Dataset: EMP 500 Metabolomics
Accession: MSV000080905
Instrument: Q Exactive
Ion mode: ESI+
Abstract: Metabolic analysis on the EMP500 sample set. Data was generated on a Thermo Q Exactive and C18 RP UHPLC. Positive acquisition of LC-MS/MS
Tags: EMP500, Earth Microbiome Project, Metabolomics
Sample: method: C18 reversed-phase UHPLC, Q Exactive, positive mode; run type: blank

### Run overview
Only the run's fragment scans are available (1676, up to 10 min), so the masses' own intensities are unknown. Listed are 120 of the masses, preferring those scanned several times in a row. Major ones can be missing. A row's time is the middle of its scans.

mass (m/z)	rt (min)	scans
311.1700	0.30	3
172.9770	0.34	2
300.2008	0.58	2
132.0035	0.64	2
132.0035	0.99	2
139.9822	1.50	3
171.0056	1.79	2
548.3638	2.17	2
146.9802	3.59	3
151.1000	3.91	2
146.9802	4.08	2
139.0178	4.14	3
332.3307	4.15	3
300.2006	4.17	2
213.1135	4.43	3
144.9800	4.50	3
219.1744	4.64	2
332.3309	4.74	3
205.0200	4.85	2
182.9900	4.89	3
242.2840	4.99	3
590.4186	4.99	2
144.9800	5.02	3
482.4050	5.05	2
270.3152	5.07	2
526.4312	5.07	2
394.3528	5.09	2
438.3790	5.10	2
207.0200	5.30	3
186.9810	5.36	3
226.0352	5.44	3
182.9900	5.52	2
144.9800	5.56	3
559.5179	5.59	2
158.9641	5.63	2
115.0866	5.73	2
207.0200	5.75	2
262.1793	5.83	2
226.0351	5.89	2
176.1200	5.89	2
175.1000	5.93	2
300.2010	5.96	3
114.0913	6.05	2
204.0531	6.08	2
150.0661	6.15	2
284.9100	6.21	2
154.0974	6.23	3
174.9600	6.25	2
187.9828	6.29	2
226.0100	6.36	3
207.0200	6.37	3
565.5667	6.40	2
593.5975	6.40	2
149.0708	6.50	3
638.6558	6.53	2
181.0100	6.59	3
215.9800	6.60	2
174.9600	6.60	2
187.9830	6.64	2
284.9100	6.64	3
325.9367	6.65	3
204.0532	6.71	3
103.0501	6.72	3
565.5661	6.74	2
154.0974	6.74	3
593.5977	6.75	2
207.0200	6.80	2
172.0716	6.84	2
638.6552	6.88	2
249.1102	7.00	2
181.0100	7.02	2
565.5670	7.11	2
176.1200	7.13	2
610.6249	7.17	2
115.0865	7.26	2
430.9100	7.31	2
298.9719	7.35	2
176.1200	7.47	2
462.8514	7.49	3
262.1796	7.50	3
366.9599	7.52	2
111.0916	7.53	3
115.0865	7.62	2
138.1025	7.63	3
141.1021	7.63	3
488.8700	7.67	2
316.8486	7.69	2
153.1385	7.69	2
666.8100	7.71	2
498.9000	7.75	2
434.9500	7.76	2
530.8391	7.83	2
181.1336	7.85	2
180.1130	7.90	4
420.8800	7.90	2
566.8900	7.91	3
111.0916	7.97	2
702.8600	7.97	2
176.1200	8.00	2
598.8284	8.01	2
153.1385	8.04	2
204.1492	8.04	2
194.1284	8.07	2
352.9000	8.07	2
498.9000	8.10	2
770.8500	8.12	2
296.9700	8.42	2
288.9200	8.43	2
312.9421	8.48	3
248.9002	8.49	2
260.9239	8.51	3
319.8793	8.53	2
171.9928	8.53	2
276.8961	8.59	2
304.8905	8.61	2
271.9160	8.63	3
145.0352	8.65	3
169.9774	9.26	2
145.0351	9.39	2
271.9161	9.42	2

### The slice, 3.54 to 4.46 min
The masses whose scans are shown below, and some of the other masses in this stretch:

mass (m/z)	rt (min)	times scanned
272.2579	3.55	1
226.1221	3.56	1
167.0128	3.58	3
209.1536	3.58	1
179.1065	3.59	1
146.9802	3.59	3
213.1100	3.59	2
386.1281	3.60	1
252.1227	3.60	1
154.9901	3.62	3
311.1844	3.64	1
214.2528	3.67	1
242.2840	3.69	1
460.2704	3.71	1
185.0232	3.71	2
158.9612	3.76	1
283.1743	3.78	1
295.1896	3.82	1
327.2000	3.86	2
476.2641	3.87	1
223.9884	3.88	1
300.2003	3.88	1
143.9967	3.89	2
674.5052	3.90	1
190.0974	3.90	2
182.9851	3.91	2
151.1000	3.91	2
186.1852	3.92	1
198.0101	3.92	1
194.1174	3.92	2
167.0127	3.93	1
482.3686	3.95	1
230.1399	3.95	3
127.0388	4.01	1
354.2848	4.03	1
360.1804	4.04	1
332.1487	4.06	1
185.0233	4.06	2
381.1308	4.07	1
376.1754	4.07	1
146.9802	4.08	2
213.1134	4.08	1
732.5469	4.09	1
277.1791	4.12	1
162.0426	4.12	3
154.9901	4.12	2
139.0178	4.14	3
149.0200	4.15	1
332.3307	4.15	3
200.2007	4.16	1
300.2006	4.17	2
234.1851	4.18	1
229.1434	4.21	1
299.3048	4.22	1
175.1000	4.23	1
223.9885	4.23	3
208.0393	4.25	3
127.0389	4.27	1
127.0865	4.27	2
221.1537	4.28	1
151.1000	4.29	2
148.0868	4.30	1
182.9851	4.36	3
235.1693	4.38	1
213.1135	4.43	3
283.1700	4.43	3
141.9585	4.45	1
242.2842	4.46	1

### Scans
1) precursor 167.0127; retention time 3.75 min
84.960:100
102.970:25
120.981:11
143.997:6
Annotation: Probably not a sample metabolite as such: calcium adduct ion, CaC5H7N2O2+.

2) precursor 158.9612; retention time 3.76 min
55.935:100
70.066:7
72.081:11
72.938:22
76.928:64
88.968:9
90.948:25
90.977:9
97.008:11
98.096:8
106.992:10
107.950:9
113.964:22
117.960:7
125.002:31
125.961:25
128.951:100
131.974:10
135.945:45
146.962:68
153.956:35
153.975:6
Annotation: Likely inorganic or metal-containing ion.

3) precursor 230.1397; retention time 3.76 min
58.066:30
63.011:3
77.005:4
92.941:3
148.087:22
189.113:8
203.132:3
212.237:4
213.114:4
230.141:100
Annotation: Composition C12H16N5+; not identified further. A better scan would help confirm this.
Assigned peaks: 230.141: C12H16N5+ precursor | 213.114: C12H13N4+ (NH3 lost) | 189.113: C10H13N4+ (C2H3N lost) | 148.087: C8H10N3+ (C4H6N2 lost) | 58.066: C3H8N+

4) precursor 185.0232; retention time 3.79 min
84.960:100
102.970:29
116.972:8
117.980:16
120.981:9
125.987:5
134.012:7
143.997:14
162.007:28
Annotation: Probably not a sample metabolite as such: calcium adduct ion, CaC5H9N2O3+.

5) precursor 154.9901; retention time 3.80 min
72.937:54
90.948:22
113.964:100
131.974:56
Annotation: Likely inorganic or metal-containing ion.

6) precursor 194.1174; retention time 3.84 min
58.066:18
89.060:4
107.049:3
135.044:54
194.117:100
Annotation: C11H16NO2+; most likely C11H16NO2 as [M]+. No structure assigned.
Ranked candidates for C11H16NO2 [M]+: (4-carboxyphenyl)methyl-trimethylazanium, C[N+](C)(C)Cc1ccc(C(=O)O)cc1 0.57 | (3-carboxyphenyl)methyl-trimethylazanium, C[N+](C)(C)Cc1cccc(C(=O)O)c1 0.06 | not listed 0.37
Assigned peaks: 194.117: C11H16NO2+ precursor | 135.044: C8H7O2+ (C3H9N lost) | 107.049: C7H7O+ (C4H9NO lost) | 58.066: C3H8N+

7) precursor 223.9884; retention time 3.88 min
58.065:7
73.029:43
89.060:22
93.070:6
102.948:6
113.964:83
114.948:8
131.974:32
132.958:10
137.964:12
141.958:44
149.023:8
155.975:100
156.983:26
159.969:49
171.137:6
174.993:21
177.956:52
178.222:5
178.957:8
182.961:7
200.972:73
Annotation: Likely inorganic or metal-containing ion.

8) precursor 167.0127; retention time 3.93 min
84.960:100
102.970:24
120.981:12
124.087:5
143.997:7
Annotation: Probably not a sample metabolite as such: calcium adduct ion, CaC5H7N2O2+.

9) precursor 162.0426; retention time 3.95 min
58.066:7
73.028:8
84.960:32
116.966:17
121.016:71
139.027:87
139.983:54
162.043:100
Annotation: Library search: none. Formula: undetermined. Fragments with one fitting formula: 58.066 C3H8N+.

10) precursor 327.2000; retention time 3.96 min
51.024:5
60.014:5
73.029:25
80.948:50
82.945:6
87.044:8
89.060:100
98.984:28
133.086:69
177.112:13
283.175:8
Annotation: Likely heptaethylene glycol, OCCOCCOCCOCCOCCOCCOCCO (C14H30O8, [M+H]+). Class: Organooxygen compounds.
Ranked candidates for C14H30O8 [M+H]+: heptaethylene glycol, OCCOCCOCCOCCOCCOCCOCCO 0.72 | not listed 0.28
Assigned peaks: 283.175: C12H27O7+ (C2H4O lost) | 177.112: C8H17O4+ | 133.086: C6H13O3+ | 89.060: C4H9O2+ | 87.044: C4H7O2+ | 73.029: C3H5O2+

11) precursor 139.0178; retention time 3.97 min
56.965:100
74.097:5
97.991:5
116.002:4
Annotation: Likely inorganic or metal-containing ion.

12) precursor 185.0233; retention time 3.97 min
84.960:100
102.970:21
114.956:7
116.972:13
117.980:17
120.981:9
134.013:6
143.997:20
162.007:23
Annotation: Probably not a sample metabolite as such: calcium adduct ion, CaC5H9N2O3+.

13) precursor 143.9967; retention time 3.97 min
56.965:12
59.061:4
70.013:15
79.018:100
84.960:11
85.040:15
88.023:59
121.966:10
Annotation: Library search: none. Formula: undetermined. Fragments with one fitting formula: 79.018 C5H3O+.

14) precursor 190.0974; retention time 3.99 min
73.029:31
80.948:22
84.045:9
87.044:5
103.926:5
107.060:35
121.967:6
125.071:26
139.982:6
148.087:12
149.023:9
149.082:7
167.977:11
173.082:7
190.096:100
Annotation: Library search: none. Formula: undetermined. Mass differences fit C2H2O to 148.087. Fragments with one fitting formula: 107.060 C6H7N2+, 84.045 C4H6NO+. Commonly read as 84.045 (glutamate or glutamine fragment), though other structures fit.

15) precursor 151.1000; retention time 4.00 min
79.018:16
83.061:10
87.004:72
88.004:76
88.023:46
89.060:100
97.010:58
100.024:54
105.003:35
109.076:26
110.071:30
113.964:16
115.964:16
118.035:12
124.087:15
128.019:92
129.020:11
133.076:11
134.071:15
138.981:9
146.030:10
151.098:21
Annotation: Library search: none. Formula: undetermined. Fragments with one fitting formula: 79.018 C5H3O+.

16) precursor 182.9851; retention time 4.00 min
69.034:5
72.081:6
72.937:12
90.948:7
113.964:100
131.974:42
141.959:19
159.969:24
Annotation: Likely inorganic or metal-containing ion.

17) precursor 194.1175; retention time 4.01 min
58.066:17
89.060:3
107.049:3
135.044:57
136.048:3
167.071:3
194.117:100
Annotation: C11H16NO2+; most likely C11H16NO2 as [M]+. No structure assigned.
Ranked candidates for C11H16NO2 [M]+: (4-carboxyphenyl)methyl-trimethylazanium, C[N+](C)(C)Cc1ccc(C(=O)O)cc1 0.57 | (3-carboxyphenyl)methyl-trimethylazanium, C[N+](C)(C)Cc1cccc(C(=O)O)c1 0.06 | not listed 0.37
Assigned peaks: 194.117: C11H16NO2+ precursor | 135.044: C8H7O2+ (C3H9N lost) | 107.049: C7H7O+ (C4H9NO lost) | 58.066: C3H8N+

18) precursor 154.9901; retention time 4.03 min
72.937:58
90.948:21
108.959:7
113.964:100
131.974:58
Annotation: Likely inorganic or metal-containing ion.

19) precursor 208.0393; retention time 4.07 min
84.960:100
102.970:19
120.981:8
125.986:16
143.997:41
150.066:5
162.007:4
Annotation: Probably not a sample metabolite as such: calcium adduct ion, CaC7H10N3O2+.

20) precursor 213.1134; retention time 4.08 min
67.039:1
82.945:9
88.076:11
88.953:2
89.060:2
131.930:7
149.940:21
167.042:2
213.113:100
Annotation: Likely inorganic or metal-containing ion.

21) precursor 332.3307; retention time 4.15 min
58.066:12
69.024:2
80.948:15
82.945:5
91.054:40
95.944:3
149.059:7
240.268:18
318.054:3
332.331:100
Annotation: [M]+ of C23H42N; probably Benzyl-dimethyl-tetradecylammonium, CCCCCCCCCCCCCC[N+](C)(C)Cc1ccccc1 or a near isomer. Class: Benzene and substituted derivatives.
Assigned peaks: 332.331: C23H42N+ precursor | 240.268: C16H34N+ (C7H8 lost) | 91.054: C7H7+ | 58.066: C3H8N+

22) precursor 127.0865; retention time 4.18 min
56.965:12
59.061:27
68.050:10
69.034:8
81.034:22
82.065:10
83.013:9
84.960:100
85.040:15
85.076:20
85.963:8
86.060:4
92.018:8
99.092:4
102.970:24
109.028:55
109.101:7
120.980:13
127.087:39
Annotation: C6H11N2O+; most likely C6H10N2O as [M+H]+. No structure assigned.

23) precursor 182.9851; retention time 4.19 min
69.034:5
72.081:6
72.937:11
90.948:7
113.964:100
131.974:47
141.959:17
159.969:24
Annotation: Likely inorganic or metal-containing ion.

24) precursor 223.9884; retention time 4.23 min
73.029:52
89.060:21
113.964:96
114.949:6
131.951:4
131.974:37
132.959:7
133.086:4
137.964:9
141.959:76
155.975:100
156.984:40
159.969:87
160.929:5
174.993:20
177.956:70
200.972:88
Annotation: Likely inorganic or metal-containing ion.

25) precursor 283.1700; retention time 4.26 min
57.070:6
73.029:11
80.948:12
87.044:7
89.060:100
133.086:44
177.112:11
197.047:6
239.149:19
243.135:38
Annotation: Composition C19H23O2+; not identified further. A better scan would help confirm this. Much of the strong signal is not assigned to this ion.

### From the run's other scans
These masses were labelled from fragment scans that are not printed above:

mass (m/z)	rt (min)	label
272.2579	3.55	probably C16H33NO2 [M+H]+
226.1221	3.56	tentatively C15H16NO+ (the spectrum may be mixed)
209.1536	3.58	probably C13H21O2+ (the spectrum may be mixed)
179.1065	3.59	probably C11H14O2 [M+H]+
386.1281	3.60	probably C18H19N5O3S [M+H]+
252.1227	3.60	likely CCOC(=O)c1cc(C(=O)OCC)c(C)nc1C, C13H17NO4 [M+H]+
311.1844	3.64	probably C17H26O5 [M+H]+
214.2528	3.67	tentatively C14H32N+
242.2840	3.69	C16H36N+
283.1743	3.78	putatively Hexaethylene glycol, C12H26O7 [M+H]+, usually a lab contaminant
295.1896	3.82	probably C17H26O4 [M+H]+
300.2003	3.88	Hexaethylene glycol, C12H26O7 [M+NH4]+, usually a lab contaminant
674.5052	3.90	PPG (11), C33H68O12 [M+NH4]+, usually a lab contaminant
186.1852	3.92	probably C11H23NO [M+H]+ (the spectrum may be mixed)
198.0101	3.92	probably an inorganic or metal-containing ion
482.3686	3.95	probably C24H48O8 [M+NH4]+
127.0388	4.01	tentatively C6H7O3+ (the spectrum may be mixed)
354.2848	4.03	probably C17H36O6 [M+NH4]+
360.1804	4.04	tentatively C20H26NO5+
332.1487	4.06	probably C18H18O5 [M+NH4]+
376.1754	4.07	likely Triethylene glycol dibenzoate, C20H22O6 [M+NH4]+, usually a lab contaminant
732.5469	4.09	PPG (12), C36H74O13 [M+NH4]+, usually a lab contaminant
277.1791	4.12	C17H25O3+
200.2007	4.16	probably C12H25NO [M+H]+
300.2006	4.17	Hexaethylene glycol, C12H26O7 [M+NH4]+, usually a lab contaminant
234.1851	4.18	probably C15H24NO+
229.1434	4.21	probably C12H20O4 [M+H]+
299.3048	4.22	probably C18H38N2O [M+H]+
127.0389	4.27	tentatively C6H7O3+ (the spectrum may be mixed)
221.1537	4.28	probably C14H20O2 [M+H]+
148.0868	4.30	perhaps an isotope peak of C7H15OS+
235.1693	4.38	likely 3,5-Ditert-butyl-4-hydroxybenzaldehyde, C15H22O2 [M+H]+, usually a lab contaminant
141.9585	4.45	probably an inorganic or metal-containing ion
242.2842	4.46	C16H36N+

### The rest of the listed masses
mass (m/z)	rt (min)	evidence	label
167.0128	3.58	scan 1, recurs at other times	probably a calcium adduct ion (perhaps background, or a peak's tail)
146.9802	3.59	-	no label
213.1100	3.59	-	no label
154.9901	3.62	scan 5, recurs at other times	probably an inorganic or metal-containing ion (perhaps background, or a peak's tail)
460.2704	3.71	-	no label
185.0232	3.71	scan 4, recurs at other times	probably a calcium adduct ion (perhaps background, or a peak's tail)
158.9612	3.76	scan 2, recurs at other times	probably an inorganic or metal-containing ion (perhaps background, or a peak's tail)
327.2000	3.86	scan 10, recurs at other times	likely heptaethylene glycol, C14H30O8 [M+H]+, usually a lab contaminant (perhaps background, or a peak's tail)
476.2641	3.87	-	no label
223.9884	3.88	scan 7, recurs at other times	probably an inorganic or metal-containing ion (perhaps background, or a peak's tail)
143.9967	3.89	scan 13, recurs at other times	no label (perhaps background, or a peak's tail)
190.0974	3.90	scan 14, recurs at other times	no label (perhaps background, or a peak's tail)
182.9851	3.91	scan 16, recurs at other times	probably an inorganic or metal-containing ion (perhaps background, or a peak's tail)
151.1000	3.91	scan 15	no label
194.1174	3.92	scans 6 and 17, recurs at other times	probably C11H16NO2 [M]+ (perhaps background, or a peak's tail)
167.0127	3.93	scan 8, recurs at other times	probably a calcium adduct ion (perhaps background, or a peak's tail)
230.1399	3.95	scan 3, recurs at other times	probably C12H16N5+ (perhaps background, or a peak's tail)
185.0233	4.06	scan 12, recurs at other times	probably a calcium adduct ion (perhaps background, or a peak's tail)
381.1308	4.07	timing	probably [M+Na]+ of the molecule that gives 376.1754 (likely Triethylene glycol dibenzoate), usually a lab contaminant
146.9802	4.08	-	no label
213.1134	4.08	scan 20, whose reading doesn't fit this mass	no label
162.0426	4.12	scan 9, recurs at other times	no label (perhaps background, or a peak's tail)
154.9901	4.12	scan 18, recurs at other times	probably an inorganic or metal-containing ion (perhaps background, or a peak's tail)
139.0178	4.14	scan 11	probably an inorganic or metal-containing ion
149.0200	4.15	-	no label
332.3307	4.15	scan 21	likely Benzyl-dimethyl-tetradecylammonium or an isomer, C23H42N [M]+, usually a lab contaminant
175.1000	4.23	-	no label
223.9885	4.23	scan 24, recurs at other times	probably an inorganic or metal-containing ion (perhaps background, or a peak's tail)
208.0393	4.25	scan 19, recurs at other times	probably a calcium adduct ion (perhaps background, or a peak's tail)
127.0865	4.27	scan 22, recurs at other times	probably C6H10N2O [M+H]+ (perhaps background, or a peak's tail)
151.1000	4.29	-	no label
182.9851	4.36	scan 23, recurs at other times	probably an inorganic or metal-containing ion (perhaps background, or a peak's tail)
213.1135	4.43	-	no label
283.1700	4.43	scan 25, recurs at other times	probably C19H23O2+ (the spectrum may be mixed) (perhaps background, or a peak's tail)

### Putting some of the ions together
- At 4.07 min, 2 masses probably come from one molecule, likely Triethylene glycol dibenzoate (C20H22O6), usually a lab contaminant: 376.1754 [M+NH4]+ and 381.1308 [M+Na]+.